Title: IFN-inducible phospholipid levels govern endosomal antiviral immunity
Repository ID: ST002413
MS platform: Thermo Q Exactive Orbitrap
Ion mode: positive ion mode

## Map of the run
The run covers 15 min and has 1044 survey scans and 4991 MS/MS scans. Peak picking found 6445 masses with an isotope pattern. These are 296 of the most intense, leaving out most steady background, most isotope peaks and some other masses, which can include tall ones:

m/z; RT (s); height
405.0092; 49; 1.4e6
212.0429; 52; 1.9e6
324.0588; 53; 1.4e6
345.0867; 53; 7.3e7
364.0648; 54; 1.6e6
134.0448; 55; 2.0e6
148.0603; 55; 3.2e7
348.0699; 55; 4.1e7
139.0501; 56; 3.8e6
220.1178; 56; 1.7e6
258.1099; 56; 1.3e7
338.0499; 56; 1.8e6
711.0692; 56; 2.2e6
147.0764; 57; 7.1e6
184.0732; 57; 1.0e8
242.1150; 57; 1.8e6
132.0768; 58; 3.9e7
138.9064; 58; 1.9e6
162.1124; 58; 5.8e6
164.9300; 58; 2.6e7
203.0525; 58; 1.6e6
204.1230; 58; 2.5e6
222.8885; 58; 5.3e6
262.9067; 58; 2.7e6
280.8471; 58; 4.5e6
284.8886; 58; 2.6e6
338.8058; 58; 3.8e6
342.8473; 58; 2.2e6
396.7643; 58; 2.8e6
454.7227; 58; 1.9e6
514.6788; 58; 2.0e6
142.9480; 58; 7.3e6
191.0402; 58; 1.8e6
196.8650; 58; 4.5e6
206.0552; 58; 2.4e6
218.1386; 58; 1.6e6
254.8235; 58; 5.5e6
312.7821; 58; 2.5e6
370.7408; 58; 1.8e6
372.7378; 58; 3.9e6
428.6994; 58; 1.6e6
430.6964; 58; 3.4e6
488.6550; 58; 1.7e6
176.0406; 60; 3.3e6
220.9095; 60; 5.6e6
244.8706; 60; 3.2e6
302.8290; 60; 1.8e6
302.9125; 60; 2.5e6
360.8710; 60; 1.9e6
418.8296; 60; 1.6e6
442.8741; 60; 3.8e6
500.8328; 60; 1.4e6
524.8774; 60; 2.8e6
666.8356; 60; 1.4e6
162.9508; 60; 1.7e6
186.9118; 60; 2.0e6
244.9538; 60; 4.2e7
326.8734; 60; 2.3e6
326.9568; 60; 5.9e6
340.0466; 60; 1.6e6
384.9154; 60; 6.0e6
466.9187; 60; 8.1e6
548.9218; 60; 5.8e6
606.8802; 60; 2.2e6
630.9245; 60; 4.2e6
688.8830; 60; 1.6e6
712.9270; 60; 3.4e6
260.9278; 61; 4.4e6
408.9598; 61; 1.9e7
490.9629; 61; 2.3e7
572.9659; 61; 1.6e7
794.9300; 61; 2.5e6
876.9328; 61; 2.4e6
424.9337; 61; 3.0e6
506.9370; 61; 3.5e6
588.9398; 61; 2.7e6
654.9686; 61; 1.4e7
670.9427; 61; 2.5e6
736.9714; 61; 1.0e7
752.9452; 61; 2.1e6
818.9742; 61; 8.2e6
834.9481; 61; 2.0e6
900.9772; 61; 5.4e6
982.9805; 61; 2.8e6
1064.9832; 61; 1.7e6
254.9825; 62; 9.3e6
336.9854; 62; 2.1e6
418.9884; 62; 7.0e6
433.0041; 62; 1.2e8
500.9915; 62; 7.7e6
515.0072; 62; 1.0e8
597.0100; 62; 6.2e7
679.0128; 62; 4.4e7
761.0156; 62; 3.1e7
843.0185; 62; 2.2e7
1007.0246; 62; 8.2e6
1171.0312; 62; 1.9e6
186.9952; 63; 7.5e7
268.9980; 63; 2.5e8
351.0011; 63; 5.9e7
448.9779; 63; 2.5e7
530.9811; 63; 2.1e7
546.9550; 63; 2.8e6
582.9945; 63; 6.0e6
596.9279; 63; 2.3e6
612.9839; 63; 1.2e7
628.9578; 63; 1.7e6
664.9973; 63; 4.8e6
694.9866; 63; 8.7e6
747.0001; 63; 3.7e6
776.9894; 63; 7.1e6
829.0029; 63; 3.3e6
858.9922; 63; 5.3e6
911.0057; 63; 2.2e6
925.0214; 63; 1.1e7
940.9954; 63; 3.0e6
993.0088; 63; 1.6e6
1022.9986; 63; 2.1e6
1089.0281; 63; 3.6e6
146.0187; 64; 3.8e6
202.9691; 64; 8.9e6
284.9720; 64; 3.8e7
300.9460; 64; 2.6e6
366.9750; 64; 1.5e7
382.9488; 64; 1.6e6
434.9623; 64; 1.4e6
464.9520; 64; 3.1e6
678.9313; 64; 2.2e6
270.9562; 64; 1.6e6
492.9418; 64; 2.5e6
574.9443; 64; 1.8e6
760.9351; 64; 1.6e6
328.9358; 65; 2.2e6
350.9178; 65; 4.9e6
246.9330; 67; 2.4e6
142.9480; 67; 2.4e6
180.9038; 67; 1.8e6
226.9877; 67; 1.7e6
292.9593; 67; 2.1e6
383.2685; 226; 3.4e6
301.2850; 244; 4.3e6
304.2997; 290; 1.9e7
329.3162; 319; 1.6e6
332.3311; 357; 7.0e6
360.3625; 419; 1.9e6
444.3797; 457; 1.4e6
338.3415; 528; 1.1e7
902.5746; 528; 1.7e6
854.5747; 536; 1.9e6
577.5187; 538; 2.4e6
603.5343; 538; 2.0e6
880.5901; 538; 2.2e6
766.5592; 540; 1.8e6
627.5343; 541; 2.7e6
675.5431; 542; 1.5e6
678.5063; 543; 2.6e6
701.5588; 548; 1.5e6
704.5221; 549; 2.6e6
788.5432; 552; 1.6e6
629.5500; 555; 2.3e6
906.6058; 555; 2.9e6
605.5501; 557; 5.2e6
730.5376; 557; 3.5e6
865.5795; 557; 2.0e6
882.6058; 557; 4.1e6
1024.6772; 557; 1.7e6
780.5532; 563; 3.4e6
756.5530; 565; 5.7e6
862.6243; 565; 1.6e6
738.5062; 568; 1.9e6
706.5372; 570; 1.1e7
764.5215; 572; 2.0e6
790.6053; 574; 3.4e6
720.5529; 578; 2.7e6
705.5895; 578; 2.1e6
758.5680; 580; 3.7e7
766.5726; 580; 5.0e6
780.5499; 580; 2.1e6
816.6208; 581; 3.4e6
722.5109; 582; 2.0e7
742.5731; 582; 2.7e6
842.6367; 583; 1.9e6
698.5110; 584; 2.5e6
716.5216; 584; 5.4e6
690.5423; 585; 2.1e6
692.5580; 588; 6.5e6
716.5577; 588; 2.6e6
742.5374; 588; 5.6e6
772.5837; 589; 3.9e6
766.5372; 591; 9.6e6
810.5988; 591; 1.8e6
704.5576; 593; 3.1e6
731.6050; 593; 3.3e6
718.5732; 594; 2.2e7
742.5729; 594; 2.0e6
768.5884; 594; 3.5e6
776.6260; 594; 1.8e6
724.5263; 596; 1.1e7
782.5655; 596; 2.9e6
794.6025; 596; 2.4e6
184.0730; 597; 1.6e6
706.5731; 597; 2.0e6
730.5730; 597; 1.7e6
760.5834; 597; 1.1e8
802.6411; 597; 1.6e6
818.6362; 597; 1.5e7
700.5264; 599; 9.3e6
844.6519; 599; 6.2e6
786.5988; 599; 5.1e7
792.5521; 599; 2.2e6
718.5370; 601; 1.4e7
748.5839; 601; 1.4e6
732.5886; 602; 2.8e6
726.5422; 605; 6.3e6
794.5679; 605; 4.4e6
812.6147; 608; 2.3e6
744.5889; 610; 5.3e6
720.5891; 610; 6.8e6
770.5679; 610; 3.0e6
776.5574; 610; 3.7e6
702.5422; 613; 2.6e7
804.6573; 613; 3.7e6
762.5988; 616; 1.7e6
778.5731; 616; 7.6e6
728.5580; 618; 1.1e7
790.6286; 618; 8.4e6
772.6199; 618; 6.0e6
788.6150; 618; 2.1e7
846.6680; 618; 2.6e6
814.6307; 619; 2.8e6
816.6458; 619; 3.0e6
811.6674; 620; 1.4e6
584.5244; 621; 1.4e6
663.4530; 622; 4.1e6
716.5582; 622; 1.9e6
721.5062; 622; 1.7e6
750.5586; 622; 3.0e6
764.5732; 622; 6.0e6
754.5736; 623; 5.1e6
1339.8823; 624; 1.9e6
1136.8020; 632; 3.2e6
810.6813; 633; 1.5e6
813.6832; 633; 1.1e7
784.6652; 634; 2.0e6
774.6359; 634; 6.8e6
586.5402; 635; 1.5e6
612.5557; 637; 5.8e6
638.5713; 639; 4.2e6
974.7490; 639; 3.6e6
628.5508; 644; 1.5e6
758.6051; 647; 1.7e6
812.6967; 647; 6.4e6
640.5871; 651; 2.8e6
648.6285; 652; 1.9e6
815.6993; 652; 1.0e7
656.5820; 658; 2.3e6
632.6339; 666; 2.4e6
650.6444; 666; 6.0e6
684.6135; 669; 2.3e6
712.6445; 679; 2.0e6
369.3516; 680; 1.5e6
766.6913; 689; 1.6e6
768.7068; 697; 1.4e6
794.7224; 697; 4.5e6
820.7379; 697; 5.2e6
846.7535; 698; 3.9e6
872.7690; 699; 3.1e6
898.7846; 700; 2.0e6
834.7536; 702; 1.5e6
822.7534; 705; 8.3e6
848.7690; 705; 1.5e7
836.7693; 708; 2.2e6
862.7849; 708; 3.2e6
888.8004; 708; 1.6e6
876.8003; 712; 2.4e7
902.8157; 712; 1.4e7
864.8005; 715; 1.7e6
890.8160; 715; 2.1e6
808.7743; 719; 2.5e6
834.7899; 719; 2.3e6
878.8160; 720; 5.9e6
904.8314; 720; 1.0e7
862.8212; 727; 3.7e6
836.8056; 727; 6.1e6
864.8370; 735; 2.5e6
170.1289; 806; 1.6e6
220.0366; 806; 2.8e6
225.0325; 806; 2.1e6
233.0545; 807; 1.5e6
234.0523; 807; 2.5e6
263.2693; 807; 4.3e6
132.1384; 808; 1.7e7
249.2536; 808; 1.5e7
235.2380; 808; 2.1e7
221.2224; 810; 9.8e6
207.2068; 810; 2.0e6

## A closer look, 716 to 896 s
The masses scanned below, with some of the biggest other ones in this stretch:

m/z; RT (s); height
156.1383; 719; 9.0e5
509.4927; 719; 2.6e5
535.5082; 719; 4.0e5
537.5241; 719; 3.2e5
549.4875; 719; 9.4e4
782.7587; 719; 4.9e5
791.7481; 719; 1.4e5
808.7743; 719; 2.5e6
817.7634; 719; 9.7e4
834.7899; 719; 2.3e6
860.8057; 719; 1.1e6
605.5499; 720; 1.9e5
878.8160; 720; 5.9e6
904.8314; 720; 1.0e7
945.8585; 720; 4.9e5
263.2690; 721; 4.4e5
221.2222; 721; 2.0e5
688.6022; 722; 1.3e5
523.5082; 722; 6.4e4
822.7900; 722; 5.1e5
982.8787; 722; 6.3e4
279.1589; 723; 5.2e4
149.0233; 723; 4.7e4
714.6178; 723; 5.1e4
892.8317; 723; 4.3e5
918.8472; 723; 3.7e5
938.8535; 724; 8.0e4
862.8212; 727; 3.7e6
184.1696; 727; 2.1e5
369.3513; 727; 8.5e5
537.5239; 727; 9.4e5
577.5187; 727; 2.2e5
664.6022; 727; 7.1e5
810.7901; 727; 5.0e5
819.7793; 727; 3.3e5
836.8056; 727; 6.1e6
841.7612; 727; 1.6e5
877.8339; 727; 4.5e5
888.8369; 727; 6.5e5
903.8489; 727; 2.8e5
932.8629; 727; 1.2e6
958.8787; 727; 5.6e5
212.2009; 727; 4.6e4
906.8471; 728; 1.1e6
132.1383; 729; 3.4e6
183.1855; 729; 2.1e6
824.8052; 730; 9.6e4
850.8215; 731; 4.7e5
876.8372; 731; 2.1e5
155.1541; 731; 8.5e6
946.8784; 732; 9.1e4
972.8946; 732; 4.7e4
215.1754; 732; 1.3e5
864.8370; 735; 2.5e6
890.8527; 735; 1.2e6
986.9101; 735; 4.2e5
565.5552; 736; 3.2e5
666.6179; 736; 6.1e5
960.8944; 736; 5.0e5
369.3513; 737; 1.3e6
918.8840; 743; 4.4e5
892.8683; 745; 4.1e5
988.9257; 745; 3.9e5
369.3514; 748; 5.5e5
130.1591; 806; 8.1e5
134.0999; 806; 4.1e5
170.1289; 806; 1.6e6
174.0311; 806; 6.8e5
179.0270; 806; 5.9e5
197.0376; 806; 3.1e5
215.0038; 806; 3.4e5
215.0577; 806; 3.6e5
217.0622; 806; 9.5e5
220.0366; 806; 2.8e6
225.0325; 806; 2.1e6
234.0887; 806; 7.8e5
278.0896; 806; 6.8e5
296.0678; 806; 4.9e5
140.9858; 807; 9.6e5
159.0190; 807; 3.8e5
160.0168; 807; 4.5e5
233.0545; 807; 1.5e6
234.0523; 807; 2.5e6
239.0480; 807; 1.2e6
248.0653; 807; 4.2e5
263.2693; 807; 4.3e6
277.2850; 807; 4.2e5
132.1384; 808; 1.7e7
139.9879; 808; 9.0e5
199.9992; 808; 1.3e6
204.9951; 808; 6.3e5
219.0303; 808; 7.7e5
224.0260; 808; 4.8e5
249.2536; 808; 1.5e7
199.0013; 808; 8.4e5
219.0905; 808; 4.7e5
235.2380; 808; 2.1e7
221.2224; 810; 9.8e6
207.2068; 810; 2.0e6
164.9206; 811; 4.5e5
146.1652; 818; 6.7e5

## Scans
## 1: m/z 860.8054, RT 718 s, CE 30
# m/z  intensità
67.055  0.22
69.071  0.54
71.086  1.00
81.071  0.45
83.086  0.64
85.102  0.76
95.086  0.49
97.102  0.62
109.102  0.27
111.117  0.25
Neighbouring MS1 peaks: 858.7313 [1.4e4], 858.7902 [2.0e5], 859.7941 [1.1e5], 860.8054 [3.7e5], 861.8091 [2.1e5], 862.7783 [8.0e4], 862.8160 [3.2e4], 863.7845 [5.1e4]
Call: Likely formula C55H102O5 ([M+NH4]+, ion C55H106NO5+). Estimated probability 0.80.
Annotated peaks: m/z 67.055 C5H7+ | m/z 69.071 C5H9+ | m/z 71.086 C5H11+ | m/z 81.071 C6H9+ | m/z 83.086 C6H11+ | m/z 85.102 C6H13+ | m/z 95.086 C7H11+ | m/z 97.102 C7H13+ | m/z 109.102 C8H13+ | m/z 111.117 C8H15+

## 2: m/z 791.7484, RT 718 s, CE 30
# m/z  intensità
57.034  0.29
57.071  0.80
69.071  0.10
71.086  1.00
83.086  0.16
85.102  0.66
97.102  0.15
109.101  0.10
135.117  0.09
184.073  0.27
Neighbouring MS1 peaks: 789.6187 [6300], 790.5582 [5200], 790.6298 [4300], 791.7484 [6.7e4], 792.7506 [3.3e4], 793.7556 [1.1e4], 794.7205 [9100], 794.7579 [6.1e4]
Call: Tentative composition C51H99O5+.
Annotated peaks: m/z 57.034 C3H5O+ | m/z 57.071 C4H9+ | m/z 69.071 C5H9+ | m/z 71.086 C5H11+ | m/z 83.086 C6H11+ | m/z 85.102 C6H13+ | m/z 97.102 C7H13+ | m/z 109.101 C8H13+ | m/z 135.117 C10H15+

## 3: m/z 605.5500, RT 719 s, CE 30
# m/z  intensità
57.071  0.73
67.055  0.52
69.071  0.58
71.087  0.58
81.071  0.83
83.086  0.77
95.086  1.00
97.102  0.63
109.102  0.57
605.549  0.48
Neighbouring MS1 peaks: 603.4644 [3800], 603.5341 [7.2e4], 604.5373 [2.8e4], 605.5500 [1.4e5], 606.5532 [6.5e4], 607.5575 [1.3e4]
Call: Likely formula C39H74O5 ([M+H-H2O]+, ion C39H73O4+). Estimated probability 0.94.
Annotated peaks: m/z 57.071 C4H9+ | m/z 67.055 C5H7+ | m/z 69.071 C5H9+ | m/z 71.087 C5H11+ | m/z 81.071 C6H9+ | m/z 83.086 C6H11+ | m/z 95.086 C7H11+ | m/z 97.102 C7H13+ | m/z 109.102 C8H13+ | m/z 605.549 C39H73O4+ precursor

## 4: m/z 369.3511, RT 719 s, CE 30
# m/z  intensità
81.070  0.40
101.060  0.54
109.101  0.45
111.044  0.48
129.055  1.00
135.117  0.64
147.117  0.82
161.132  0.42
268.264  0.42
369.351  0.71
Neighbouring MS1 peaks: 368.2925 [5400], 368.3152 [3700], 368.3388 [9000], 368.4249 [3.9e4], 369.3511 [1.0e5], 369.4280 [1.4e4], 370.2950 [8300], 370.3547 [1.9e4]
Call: Composition C27H45+; not identified further. Possibly formed in the source. Estimated probability 0.99.
Annotated peaks: m/z 81.070 C6H9+ | m/z 109.101 C8H13+ | m/z 135.117 C10H15+ | m/z 147.117 C11H15+ | m/z 161.132 C12H17+ | m/z 369.351 C27H45+ precursor

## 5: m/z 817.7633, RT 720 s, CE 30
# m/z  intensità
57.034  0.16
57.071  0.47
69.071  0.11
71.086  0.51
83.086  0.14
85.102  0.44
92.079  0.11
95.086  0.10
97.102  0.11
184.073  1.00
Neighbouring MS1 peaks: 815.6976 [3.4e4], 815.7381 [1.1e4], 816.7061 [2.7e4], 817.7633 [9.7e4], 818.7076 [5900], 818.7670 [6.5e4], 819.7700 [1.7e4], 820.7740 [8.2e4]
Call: Low-mass fragments fit 97.102 C7H13+, 95.086 C7H11+, 85.102 C6H13+, 83.086 C6H11+, 69.071 C5H9+.

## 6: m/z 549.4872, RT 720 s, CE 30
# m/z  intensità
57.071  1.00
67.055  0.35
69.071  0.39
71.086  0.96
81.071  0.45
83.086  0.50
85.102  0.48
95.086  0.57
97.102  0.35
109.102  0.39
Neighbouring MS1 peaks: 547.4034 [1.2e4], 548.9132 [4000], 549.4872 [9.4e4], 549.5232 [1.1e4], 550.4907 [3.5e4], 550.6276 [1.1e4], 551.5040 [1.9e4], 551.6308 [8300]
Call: Tentative composition C35H65O4+. Estimated probability 0.74.
Annotated peaks: m/z 57.071 C4H9+ | m/z 67.055 C5H7+ | m/z 69.071 C5H9+ | m/z 71.086 C5H11+ | m/z 81.071 C6H9+ | m/z 83.086 C6H11+ | m/z 85.102 C6H13+ | m/z 95.086 C7H11+ | m/z 97.102 C7H13+ | m/z 109.102 C8H13+

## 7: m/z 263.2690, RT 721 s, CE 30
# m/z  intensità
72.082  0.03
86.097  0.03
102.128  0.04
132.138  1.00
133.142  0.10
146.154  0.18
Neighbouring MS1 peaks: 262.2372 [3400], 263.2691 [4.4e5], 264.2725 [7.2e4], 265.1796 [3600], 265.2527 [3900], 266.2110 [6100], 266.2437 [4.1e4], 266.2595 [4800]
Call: Likely formula C7H17NO ([2M+H]+, ion C14H35N2O2+). Estimated probability 0.71. Class: Organonitrogen compounds. Another ion of the same compound would help confirm this.
Annotated peaks: m/z 132.138 C7H18NO+ (loss of C7H17NO) | m/z 146.154 C8H20NO+ (loss of C6H15NO)

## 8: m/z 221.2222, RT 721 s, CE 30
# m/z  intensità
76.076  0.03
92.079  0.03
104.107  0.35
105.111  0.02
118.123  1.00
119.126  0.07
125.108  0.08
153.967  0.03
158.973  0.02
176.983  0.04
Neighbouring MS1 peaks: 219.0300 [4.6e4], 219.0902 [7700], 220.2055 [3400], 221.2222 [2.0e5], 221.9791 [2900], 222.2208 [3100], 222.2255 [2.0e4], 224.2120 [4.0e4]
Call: Low-mass fragments fit 118.123 C6H16NO+, 104.107 C5H14NO+.

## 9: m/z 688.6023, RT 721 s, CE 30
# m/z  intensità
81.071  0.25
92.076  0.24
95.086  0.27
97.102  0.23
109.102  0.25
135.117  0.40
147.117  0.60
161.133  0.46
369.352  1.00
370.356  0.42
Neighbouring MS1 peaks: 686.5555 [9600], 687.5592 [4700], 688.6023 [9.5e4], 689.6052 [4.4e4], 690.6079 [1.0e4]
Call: Fragments are those of a cholesteryl ester. Mass fits CE 20:5, C47H74O2, as [M+NH4]+.
Annotated peaks: m/z 81.071 C6H9+ | m/z 95.086 C7H11+ | m/z 97.102 C7H13+ | m/z 109.102 C8H13+ | m/z 135.117 C10H15+ | m/z 147.117 C11H15+ | m/z 161.133 C12H17+ | m/z 369.352 C27H45+

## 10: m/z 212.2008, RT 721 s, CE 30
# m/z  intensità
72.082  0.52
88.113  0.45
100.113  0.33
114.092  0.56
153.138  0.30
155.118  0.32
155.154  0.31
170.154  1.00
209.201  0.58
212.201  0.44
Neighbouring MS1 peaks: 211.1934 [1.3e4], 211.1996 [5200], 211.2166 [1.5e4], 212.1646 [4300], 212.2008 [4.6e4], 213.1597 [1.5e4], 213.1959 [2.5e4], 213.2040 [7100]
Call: Likely formula C13H25NO ([M+H]+, ion C13H26NO+).

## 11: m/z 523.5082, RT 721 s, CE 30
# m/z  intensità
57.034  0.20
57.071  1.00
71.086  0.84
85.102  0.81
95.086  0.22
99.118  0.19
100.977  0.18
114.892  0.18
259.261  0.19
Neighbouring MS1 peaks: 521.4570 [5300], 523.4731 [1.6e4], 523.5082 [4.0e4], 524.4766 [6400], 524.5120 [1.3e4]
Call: Tentative composition C34H67O3+. Estimated probability 0.62.
Annotated peaks: m/z 57.034 C3H5O+ | m/z 57.071 C4H9+ | m/z 71.086 C5H11+ | m/z 85.102 C6H13+ | m/z 95.086 C7H11+ | m/z 99.118 C7H15+

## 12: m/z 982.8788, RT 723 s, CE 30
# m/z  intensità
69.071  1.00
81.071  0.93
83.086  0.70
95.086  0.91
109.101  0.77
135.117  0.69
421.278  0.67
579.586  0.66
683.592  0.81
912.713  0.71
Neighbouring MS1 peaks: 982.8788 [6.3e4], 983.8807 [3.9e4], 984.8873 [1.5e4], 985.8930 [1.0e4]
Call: Likely formula C63H112O6 ([M+NH4]+, ion C63H116NO6+). Estimated probability 1.00.
Annotated peaks: m/z 69.071 C5H9+ | m/z 81.071 C6H9+ | m/z 83.086 C6H11+ | m/z 95.086 C7H11+ | m/z 109.101 C8H13+ | m/z 135.117 C10H15+

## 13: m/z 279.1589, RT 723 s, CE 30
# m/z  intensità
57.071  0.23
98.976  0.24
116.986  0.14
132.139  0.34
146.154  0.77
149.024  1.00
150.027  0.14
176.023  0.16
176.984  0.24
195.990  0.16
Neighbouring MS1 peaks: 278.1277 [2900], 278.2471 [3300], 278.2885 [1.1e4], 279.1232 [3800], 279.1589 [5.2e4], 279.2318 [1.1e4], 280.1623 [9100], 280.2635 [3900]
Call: [M+H]+ of C16H22O4; a weak lead is Dibutyl phthalate, CCCCOC(=O)c1ccccc1C(=O)OCCCC or something close to it. Much of the strong signal is not assigned to this ion.

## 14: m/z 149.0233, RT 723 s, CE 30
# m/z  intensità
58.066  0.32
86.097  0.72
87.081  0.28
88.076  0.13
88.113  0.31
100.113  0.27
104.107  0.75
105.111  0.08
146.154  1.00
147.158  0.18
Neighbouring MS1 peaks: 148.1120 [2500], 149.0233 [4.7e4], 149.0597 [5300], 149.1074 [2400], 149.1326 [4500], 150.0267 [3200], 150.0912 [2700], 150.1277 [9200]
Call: Unassigned.

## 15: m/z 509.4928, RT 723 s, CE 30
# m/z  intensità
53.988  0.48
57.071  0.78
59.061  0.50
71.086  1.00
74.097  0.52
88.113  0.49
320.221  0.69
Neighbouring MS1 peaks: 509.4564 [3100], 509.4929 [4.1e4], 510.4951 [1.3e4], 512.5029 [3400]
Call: Tentative composition C33H65O3+. This scan alone may not settle the call. Much of the strong signal is not assigned to this ion.

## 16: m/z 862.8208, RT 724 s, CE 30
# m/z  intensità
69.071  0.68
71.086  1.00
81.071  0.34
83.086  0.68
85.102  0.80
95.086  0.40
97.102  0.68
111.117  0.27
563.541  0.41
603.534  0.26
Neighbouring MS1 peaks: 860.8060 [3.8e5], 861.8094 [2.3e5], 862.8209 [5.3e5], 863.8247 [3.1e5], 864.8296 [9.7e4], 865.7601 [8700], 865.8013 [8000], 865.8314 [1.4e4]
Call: Tentative composition C55H108NO5+. Estimated probability 0.67.
Annotated peaks: m/z 69.071 C5H9+ | m/z 71.086 C5H11+ | m/z 81.071 C6H9+ | m/z 83.086 C6H11+ | m/z 85.102 C6H13+ | m/z 95.086 C7H11+ | m/z 97.102 C7H13+ | m/z 111.117 C8H15+ | m/z 563.541 C37H71O3+

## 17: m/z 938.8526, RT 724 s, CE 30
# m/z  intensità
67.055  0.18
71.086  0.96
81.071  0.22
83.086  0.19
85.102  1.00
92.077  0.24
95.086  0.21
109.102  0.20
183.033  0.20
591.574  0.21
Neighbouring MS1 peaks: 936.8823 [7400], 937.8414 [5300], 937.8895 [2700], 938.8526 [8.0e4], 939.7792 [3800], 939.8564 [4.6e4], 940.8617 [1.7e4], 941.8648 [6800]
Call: Composition C61H112NO5+; not identified further. Another ion of the same compound would help confirm this. Estimated probability 0.94.
Annotated peaks: m/z 67.055 C5H7+ | m/z 71.086 C5H11+ | m/z 81.071 C6H9+ | m/z 83.086 C6H11+ | m/z 85.102 C6H13+ | m/z 95.086 C7H11+ | m/z 109.102 C8H13+ | m/z 591.574 C39H75O3+

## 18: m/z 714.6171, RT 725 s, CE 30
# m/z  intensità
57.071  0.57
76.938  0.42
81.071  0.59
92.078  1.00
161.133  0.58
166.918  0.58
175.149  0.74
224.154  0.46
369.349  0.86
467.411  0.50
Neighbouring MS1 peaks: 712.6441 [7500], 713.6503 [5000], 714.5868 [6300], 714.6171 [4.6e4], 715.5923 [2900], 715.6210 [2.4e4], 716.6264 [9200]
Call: Tentative composition C49H80NO2+.

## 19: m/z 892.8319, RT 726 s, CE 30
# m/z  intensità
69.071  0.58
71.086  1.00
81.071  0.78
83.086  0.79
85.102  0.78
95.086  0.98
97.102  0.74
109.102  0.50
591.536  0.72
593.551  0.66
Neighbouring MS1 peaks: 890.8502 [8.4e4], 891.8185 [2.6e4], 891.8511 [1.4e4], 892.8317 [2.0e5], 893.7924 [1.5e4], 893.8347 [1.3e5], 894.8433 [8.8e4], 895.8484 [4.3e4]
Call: Composition C56H110NO6+; not identified further. Estimated probability 0.91.
Annotated peaks: m/z 69.071 C5H9+ | m/z 71.086 C5H11+ | m/z 81.071 C6H9+ | m/z 83.086 C6H11+ | m/z 85.102 C6H13+ | m/z 95.086 C7H11+ | m/z 97.102 C7H13+ | m/z 109.102 C8H13+ | m/z 591.536 C38H71O4+

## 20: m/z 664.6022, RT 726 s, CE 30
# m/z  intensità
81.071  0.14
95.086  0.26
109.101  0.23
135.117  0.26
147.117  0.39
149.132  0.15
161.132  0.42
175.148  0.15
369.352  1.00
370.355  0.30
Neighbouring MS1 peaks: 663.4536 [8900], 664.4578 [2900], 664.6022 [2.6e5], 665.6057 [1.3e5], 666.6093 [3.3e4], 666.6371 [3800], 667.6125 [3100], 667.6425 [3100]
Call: Level 3: CE 18:3 | C45H74O2 | [M+NH4]+.
Annotated peaks: m/z 81.071 C6H9+ | m/z 95.086 C7H11+ | m/z 109.101 C8H13+ | m/z 135.117 C10H15+ | m/z 147.117 C11H15+ | m/z 149.132 C11H17+ | m/z 161.132 C12H17+ | m/z 175.148 C13H19+

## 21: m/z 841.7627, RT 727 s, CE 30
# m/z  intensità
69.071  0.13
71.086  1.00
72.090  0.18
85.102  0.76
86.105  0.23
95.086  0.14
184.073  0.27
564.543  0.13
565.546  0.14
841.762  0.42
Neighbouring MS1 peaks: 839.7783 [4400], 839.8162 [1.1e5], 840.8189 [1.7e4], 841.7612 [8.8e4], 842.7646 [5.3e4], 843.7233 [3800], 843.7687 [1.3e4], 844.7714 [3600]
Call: Tentative composition C53H102NaO5+.
Annotated peaks: m/z 69.071 C5H9+ | m/z 71.086 C5H11+ | m/z 85.102 C6H13+ | m/z 95.086 C7H11+ | m/z 841.762 C53H102NaO5+ precursor

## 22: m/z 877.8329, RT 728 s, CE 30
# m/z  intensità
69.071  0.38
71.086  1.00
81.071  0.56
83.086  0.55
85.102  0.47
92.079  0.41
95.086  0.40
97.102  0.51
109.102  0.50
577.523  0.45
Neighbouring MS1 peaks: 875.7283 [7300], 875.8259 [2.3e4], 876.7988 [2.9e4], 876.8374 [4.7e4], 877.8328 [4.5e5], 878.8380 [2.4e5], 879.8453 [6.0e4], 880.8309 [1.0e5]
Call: Composition C55H109N2O5+; not identified further. Another ion of the same compound would help confirm this. Estimated probability 0.98.
Annotated peaks: m/z 69.071 C5H9+ | m/z 71.086 C5H11+ | m/z 81.071 C6H9+ | m/z 83.086 C6H11+ | m/z 85.102 C6H13+ | m/z 95.086 C7H11+ | m/z 97.102 C7H13+ | m/z 109.102 C8H13+ | m/z 577.523 C37H69O4+

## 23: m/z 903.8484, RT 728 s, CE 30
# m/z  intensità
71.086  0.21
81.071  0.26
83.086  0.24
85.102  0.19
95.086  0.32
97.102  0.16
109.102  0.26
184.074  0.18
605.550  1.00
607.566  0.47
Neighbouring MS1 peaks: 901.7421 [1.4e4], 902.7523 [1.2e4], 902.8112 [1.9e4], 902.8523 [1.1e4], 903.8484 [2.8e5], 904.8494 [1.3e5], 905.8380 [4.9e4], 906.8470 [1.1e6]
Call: Tentative composition C57H111N2O5+. Another ion of the same compound would help confirm this. Estimated probability 0.63.
Annotated peaks: m/z 71.086 C5H11+ | m/z 81.071 C6H9+ | m/z 83.086 C6H11+ | m/z 85.102 C6H13+ | m/z 95.086 C7H11+ | m/z 97.102 C7H13+ | m/z 109.102 C8H13+

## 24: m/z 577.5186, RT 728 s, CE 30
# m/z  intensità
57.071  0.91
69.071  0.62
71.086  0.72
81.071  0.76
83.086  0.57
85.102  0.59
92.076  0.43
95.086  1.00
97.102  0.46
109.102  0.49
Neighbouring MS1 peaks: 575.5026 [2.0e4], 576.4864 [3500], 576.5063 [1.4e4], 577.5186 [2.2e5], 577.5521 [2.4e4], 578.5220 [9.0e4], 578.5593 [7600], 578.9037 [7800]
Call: Tentative composition C37H69O4+.
Annotated peaks: m/z 57.071 C4H9+ | m/z 69.071 C5H9+ | m/z 71.086 C5H11+ | m/z 81.071 C6H9+ | m/z 83.086 C6H11+ | m/z 85.102 C6H13+ | m/z 95.086 C7H11+ | m/z 97.102 C7H13+ | m/z 109.102 C8H13+

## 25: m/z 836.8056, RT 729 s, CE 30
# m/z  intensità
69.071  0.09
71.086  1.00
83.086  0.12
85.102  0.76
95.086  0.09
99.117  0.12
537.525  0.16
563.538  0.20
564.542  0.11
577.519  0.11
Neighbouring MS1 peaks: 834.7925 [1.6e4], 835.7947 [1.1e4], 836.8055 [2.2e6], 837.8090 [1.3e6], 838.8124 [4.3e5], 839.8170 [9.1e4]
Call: Appears at about the same time as scan 21, and the two masses fit one molecule, C53H102O5, as [M+Na]+ there and [M+NH4]+ here. That would make the ion C53H106NO5+.
Annotated peaks: m/z 69.071 C5H9+ | m/z 71.086 C5H11+ | m/z 83.086 C6H11+ | m/z 85.102 C6H13+ | m/z 95.086 C7H11+ | m/z 99.117 C7H15+ | m/z 537.525 C35H69O3+

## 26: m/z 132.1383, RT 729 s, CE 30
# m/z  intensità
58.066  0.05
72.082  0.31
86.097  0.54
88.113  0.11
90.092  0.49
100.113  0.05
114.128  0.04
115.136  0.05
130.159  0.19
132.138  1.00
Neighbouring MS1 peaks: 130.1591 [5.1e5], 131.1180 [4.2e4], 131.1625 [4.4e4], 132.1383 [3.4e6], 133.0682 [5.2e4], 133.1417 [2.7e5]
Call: Composition C7H18NO+; not identified further. Estimated probability 0.99.
Annotated peaks: m/z 58.066 C3H8N+ (loss of C4H10O) | m/z 72.082 C4H10N+ (loss of C3H8O) | m/z 86.097 C5H12N+ (loss of C2H6O) | m/z 88.113 C5H14N+ (loss of C2H4O) | m/z 90.092 C4H12NO+ (loss of C3H6) | m/z 100.113 C6H14N+ (loss of CH4O) | m/z 114.128 C7H16N+ (loss of H2O) | m/z 132.138 C7H18NO+ precursor

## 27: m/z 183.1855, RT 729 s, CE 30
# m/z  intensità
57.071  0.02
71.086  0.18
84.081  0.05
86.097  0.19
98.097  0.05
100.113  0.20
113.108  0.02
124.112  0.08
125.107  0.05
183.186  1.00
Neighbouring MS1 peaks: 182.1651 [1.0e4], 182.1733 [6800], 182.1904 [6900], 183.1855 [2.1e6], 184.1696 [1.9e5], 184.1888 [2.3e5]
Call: Composition C11H23N2+; not identified further. Estimated probability 0.99.
Annotated peaks: m/z 57.071 C4H9+ (loss of C7H14N2) | m/z 71.086 C5H11+ (loss of C6H12N2) | m/z 84.081 C5H10N+ (loss of C6H13N) | m/z 86.097 C5H12N+ (loss of C6H11N) | m/z 98.097 C6H12N+ (loss of C5H11N) | m/z 100.113 C6H14N+ (loss of C5H9N) | m/z 113.108 C6H13N2+ (loss of C5H10) | m/z 124.112 C8H14N+ (loss of C3H9N) | m/z 125.107 C7H13N2+ (loss of C4H10) | m/z 183.186 C11H23N2+ precursor

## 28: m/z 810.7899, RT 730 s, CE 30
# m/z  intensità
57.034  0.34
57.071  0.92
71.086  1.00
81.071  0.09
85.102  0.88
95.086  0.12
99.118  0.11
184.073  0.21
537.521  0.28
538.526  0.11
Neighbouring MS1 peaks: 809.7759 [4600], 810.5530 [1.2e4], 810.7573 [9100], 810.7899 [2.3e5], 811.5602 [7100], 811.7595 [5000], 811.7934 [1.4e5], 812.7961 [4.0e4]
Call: Likely formula C51H100O5 ([M+NH4]+, ion C51H104NO5+). Estimated probability 0.86.
Annotated peaks: m/z 57.034 C3H5O+ | m/z 57.071 C4H9+ | m/z 71.086 C5H11+ | m/z 81.071 C6H9+ | m/z 85.102 C6H13+ | m/z 95.086 C7H11+ | m/z 99.118 C7H15+

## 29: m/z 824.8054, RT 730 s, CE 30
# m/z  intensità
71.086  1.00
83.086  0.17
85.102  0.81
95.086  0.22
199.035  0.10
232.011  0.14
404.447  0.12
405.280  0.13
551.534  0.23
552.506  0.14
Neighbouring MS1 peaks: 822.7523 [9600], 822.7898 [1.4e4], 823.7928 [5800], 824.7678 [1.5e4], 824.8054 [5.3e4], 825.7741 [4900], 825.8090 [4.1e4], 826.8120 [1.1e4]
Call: Likely formula C52H102O5 ([M+NH4]+, ion C52H106NO5+). Estimated probability 0.82.
Annotated peaks: m/z 71.086 C5H11+ | m/z 83.086 C6H11+ | m/z 85.102 C6H13+ | m/z 95.086 C7H11+

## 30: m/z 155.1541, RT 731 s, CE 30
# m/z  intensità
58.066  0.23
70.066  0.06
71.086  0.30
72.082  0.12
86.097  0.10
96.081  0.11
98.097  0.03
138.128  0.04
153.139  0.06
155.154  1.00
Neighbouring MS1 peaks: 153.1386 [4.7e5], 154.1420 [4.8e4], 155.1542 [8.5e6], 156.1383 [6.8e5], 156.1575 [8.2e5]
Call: Composition C9H19N2+; not identified further. Estimated probability 0.98.
Annotated peaks: m/z 58.066 C3H8N+ (loss of C6H11N) | m/z 70.066 C4H8N+ (loss of C5H11N) | m/z 71.086 C5H11+ (loss of C4H8N2) | m/z 72.082 C4H10N+ (loss of C5H9N) | m/z 86.097 C5H12N+ (loss of C4H7N) | m/z 96.081 C6H10N+ (loss of C3H9N) | m/z 98.097 C6H12N+ (loss of C3H7N) | m/z 138.128 C9H16N+ (loss of NH3) | m/z 155.154 C9H19N2+ precursor

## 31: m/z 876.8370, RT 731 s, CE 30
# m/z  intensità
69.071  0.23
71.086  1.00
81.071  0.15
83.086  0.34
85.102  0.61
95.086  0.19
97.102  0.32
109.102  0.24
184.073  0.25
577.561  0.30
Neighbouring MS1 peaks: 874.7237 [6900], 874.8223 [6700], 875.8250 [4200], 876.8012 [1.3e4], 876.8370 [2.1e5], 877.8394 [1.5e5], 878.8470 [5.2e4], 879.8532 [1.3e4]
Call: Tentative composition C56H110NO5+. Estimated probability 0.59.
Annotated peaks: m/z 69.071 C5H9+ | m/z 71.086 C5H11+ | m/z 81.071 C6H9+ | m/z 83.086 C6H11+ | m/z 85.102 C6H13+ | m/z 95.086 C7H11+ | m/z 97.102 C7H13+ | m/z 109.102 C8H13+

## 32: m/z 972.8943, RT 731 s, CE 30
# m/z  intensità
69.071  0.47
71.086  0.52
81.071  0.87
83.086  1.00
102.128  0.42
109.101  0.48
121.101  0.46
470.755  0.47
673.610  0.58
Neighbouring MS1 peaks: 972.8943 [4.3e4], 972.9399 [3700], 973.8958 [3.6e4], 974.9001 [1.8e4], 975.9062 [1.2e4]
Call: Composition C62H118NO6+; not identified further. Estimated probability 0.95. Class: Glycerolipids.
Annotated peaks: m/z 69.071 C5H9+ | m/z 71.086 C5H11+ | m/z 81.071 C6H9+ | m/z 83.086 C6H11+ | m/z 109.101 C8H13+ | m/z 121.101 C9H13+

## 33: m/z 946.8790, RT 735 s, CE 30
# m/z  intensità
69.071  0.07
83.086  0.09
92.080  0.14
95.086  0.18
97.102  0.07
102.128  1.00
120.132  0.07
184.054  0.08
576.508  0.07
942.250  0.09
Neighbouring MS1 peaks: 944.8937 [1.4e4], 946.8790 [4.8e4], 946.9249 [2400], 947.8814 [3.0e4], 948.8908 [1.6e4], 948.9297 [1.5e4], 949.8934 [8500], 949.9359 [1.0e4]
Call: Tentative composition C60H116NO6+. Estimated probability 0.81.
Annotated peaks: m/z 69.071 C5H9+ | m/z 83.086 C6H11+ | m/z 95.086 C7H11+ | m/z 97.102 C7H13+

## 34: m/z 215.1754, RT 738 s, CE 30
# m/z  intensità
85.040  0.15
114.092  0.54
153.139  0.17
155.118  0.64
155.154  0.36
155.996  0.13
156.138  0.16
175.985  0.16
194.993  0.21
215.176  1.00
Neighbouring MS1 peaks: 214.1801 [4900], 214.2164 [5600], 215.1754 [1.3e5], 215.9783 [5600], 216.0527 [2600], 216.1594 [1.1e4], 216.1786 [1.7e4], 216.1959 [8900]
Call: Likely formula C11H22N2O2 ([M+H]+, ion C11H23N2O2+). Estimated probability 0.93.
Annotated peaks: m/z 85.040 C3H5N2O+ (loss of C8H18O) | m/z 114.092 C6H12NO+ (loss of C5H11NO) | m/z 153.139 C9H17N2+ (loss of C2H6O2) | m/z 155.118 C8H15N2O+ (loss of C3H8O) | m/z 155.154 C9H19N2+ (loss of C2H4O2) | m/z 215.176 C11H23N2O2+ precursor
Candidates for C11H22N2O2 [M+H]+, with the chance of each: CC(=O)CC(C)NCCCCNC(C)=O, p=11% | N-(4-acetamidobutyl)pentanamide, CCCCC(=O)NCCCCNC(C)=O (in silico), p=6% | not listed, p=83%

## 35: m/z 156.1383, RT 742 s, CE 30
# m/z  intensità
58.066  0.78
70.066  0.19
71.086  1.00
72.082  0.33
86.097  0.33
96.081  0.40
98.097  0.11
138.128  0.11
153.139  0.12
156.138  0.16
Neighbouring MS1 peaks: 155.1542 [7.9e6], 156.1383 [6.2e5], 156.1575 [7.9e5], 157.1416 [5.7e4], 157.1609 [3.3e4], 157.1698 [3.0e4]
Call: Likely formula C9H17NO ([M+H]+, ion C9H18NO+). Estimated probability 0.92.
Annotated peaks: m/z 58.066 C3H8N+ (loss of C6H10O) | m/z 70.066 C4H8N+ (loss of C5H10O) | m/z 71.086 C5H11+ (loss of C4H7NO) | m/z 72.082 C4H10N+ (loss of C5H8O) | m/z 86.097 C5H12N+ (loss of C4H6O) | m/z 96.081 C6H10N+ (loss of C3H8O) | m/z 98.097 C6H12N+ (loss of C3H6O) | m/z 138.128 C9H16N+ (loss of H2O) | m/z 156.138 C9H18NO+ precursor

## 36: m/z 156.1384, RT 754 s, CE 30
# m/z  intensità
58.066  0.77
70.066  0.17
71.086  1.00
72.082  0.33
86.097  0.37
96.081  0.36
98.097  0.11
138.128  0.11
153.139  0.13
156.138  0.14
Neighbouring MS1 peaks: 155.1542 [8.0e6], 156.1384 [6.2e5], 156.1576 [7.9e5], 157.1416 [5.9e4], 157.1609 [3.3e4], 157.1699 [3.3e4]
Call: Likely formula C9H17NO ([M+H]+, ion C9H18NO+). Estimated probability 0.91.
Annotated peaks: m/z 58.066 C3H8N+ (loss of C6H10O) | m/z 70.066 C4H8N+ (loss of C5H10O) | m/z 71.086 C5H11+ (loss of C4H7NO) | m/z 72.082 C4H10N+ (loss of C5H8O) | m/z 86.097 C5H12N+ (loss of C4H6O) | m/z 96.081 C6H10N+ (loss of C3H8O) | m/z 98.097 C6H12N+ (loss of C3H6O) | m/z 138.128 C9H16N+ (loss of H2O) | m/z 156.138 C9H18NO+ precursor

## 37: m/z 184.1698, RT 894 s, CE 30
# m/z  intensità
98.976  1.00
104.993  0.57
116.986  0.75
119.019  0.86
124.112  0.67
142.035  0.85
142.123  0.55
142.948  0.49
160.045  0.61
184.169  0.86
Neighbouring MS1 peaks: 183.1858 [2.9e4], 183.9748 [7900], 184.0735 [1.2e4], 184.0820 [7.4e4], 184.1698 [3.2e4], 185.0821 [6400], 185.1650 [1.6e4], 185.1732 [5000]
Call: Neutral losses: C3H6 to 142.123. Low-mass fragments fit 124.112 C8H14N+. The spectrum may be mixed.

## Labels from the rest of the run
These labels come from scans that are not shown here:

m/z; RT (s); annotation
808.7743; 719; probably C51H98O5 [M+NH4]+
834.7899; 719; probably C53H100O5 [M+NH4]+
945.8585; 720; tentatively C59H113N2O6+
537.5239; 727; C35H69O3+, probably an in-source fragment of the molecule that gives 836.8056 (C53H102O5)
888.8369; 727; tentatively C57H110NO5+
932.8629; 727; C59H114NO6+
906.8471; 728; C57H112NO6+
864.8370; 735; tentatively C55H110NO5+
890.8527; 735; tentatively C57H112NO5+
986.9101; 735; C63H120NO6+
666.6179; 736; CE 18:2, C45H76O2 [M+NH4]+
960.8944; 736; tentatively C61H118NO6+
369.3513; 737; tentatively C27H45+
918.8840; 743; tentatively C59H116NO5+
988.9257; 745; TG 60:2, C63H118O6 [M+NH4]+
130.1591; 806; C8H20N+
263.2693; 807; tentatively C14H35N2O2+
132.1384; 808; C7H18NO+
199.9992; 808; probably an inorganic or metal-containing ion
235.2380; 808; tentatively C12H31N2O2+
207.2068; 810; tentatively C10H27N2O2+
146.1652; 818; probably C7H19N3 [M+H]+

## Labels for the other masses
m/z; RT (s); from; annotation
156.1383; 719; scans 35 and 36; probably C9H17NO [M+H]+
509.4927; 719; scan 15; tentatively C33H65O3+ (the spectrum may be mixed)
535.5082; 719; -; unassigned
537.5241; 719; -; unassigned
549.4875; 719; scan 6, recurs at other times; tentatively C35H65O4+ (perhaps background, or a peak's tail)
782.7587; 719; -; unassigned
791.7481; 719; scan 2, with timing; probably [M+H]+ of the molecule that gives 808.7743 (C51H98O5)
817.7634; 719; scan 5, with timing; probably [M+H]+ of the molecule that gives 834.7899 (C53H100O5)
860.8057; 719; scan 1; probably C55H102O5 [M+NH4]+
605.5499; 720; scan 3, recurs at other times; probably C39H74O5 [M+H-H2O]+ (perhaps background, or a peak's tail)
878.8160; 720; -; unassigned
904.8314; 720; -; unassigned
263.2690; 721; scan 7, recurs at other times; probably C7H17NO [2M+H]+ (perhaps background, or a peak's tail)
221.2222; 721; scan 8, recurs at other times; unassigned (perhaps background, or a peak's tail)
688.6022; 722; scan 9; CE 20:5, C47H74O2 [M+NH4]+
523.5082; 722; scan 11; tentatively C34H67O3+
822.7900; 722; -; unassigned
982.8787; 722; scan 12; probably C63H112O6 [M+NH4]+
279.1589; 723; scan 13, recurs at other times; tentatively Dibutyl phthalate or an isomer, C16H22O4 [M+H]+ (the spectrum may be mixed), usually a lab contaminant (perhaps background, or a peak's tail)
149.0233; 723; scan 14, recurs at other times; unassigned (perhaps background, or a peak's tail)
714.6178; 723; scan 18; tentatively C49H80NO2+
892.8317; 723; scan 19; C56H110NO6+
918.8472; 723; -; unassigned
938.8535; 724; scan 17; probably C61H112NO5+
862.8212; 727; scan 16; tentatively C55H108NO5+
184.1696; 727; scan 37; unassigned
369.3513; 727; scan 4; C27H45+
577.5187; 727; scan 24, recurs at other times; tentatively C37H69O4+ (perhaps background, or a peak's tail)
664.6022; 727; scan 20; CE 18:3, C45H74O2 [M+NH4]+
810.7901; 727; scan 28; probably C51H100O5 [M+NH4]+
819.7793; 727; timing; probably [M+H]+ of the molecule that gives 836.8056 (C53H102O5)
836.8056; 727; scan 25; probably C53H102O5 [M+NH4]+
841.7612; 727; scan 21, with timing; probably [M+Na]+ of the molecule that gives 836.8056 (C53H102O5)
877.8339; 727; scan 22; probably C55H109N2O5+
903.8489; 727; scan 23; tentatively C57H111N2O5+
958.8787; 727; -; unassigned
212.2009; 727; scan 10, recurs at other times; probably C13H25NO [M+H]+ (perhaps background, or a peak's tail)
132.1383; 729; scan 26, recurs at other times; C7H18NO+ (perhaps background, or a peak's tail)
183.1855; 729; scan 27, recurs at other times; C11H23N2+ (perhaps background, or a peak's tail)
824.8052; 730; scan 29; probably C52H102O5 [M+NH4]+
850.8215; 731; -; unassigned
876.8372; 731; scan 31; tentatively C56H110NO5+
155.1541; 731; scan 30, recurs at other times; C9H19N2+ (perhaps background, or a peak's tail)
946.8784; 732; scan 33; tentatively C60H116NO6+
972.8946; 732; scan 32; C62H118NO6+
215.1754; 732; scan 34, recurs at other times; probably C11H22N2O2 [M+H]+ (perhaps background, or a peak's tail)
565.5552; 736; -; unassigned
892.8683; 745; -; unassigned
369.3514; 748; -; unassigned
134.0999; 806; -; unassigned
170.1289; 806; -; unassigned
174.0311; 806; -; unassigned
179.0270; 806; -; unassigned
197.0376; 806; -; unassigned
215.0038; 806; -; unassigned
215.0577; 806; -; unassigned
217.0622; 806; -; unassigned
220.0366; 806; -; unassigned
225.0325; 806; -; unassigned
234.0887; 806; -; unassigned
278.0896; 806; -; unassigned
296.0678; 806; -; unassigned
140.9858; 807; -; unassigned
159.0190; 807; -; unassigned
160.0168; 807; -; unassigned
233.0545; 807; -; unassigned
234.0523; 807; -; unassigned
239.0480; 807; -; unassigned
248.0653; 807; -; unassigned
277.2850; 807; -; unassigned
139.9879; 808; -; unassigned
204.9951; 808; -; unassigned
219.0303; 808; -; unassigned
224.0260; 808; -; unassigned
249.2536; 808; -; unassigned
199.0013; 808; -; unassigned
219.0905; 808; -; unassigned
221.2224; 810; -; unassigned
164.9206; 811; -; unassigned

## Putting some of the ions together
- At 719 s, 2 masses probably come from one molecule, C51H98O5: 808.7743 [M+NH4]+ and 791.7481 [M+H]+.
- At 719 s, 2 masses probably come from one molecule, C53H100O5: 834.7899 [M+NH4]+ and 817.7634 [M+H]+.
- At 727 s, 4 masses probably come from one molecule, C53H102O5: 836.8056 [M+NH4]+, 819.7793 [M+H]+, 841.7612 [M+Na]+ and 537.5239 fragment.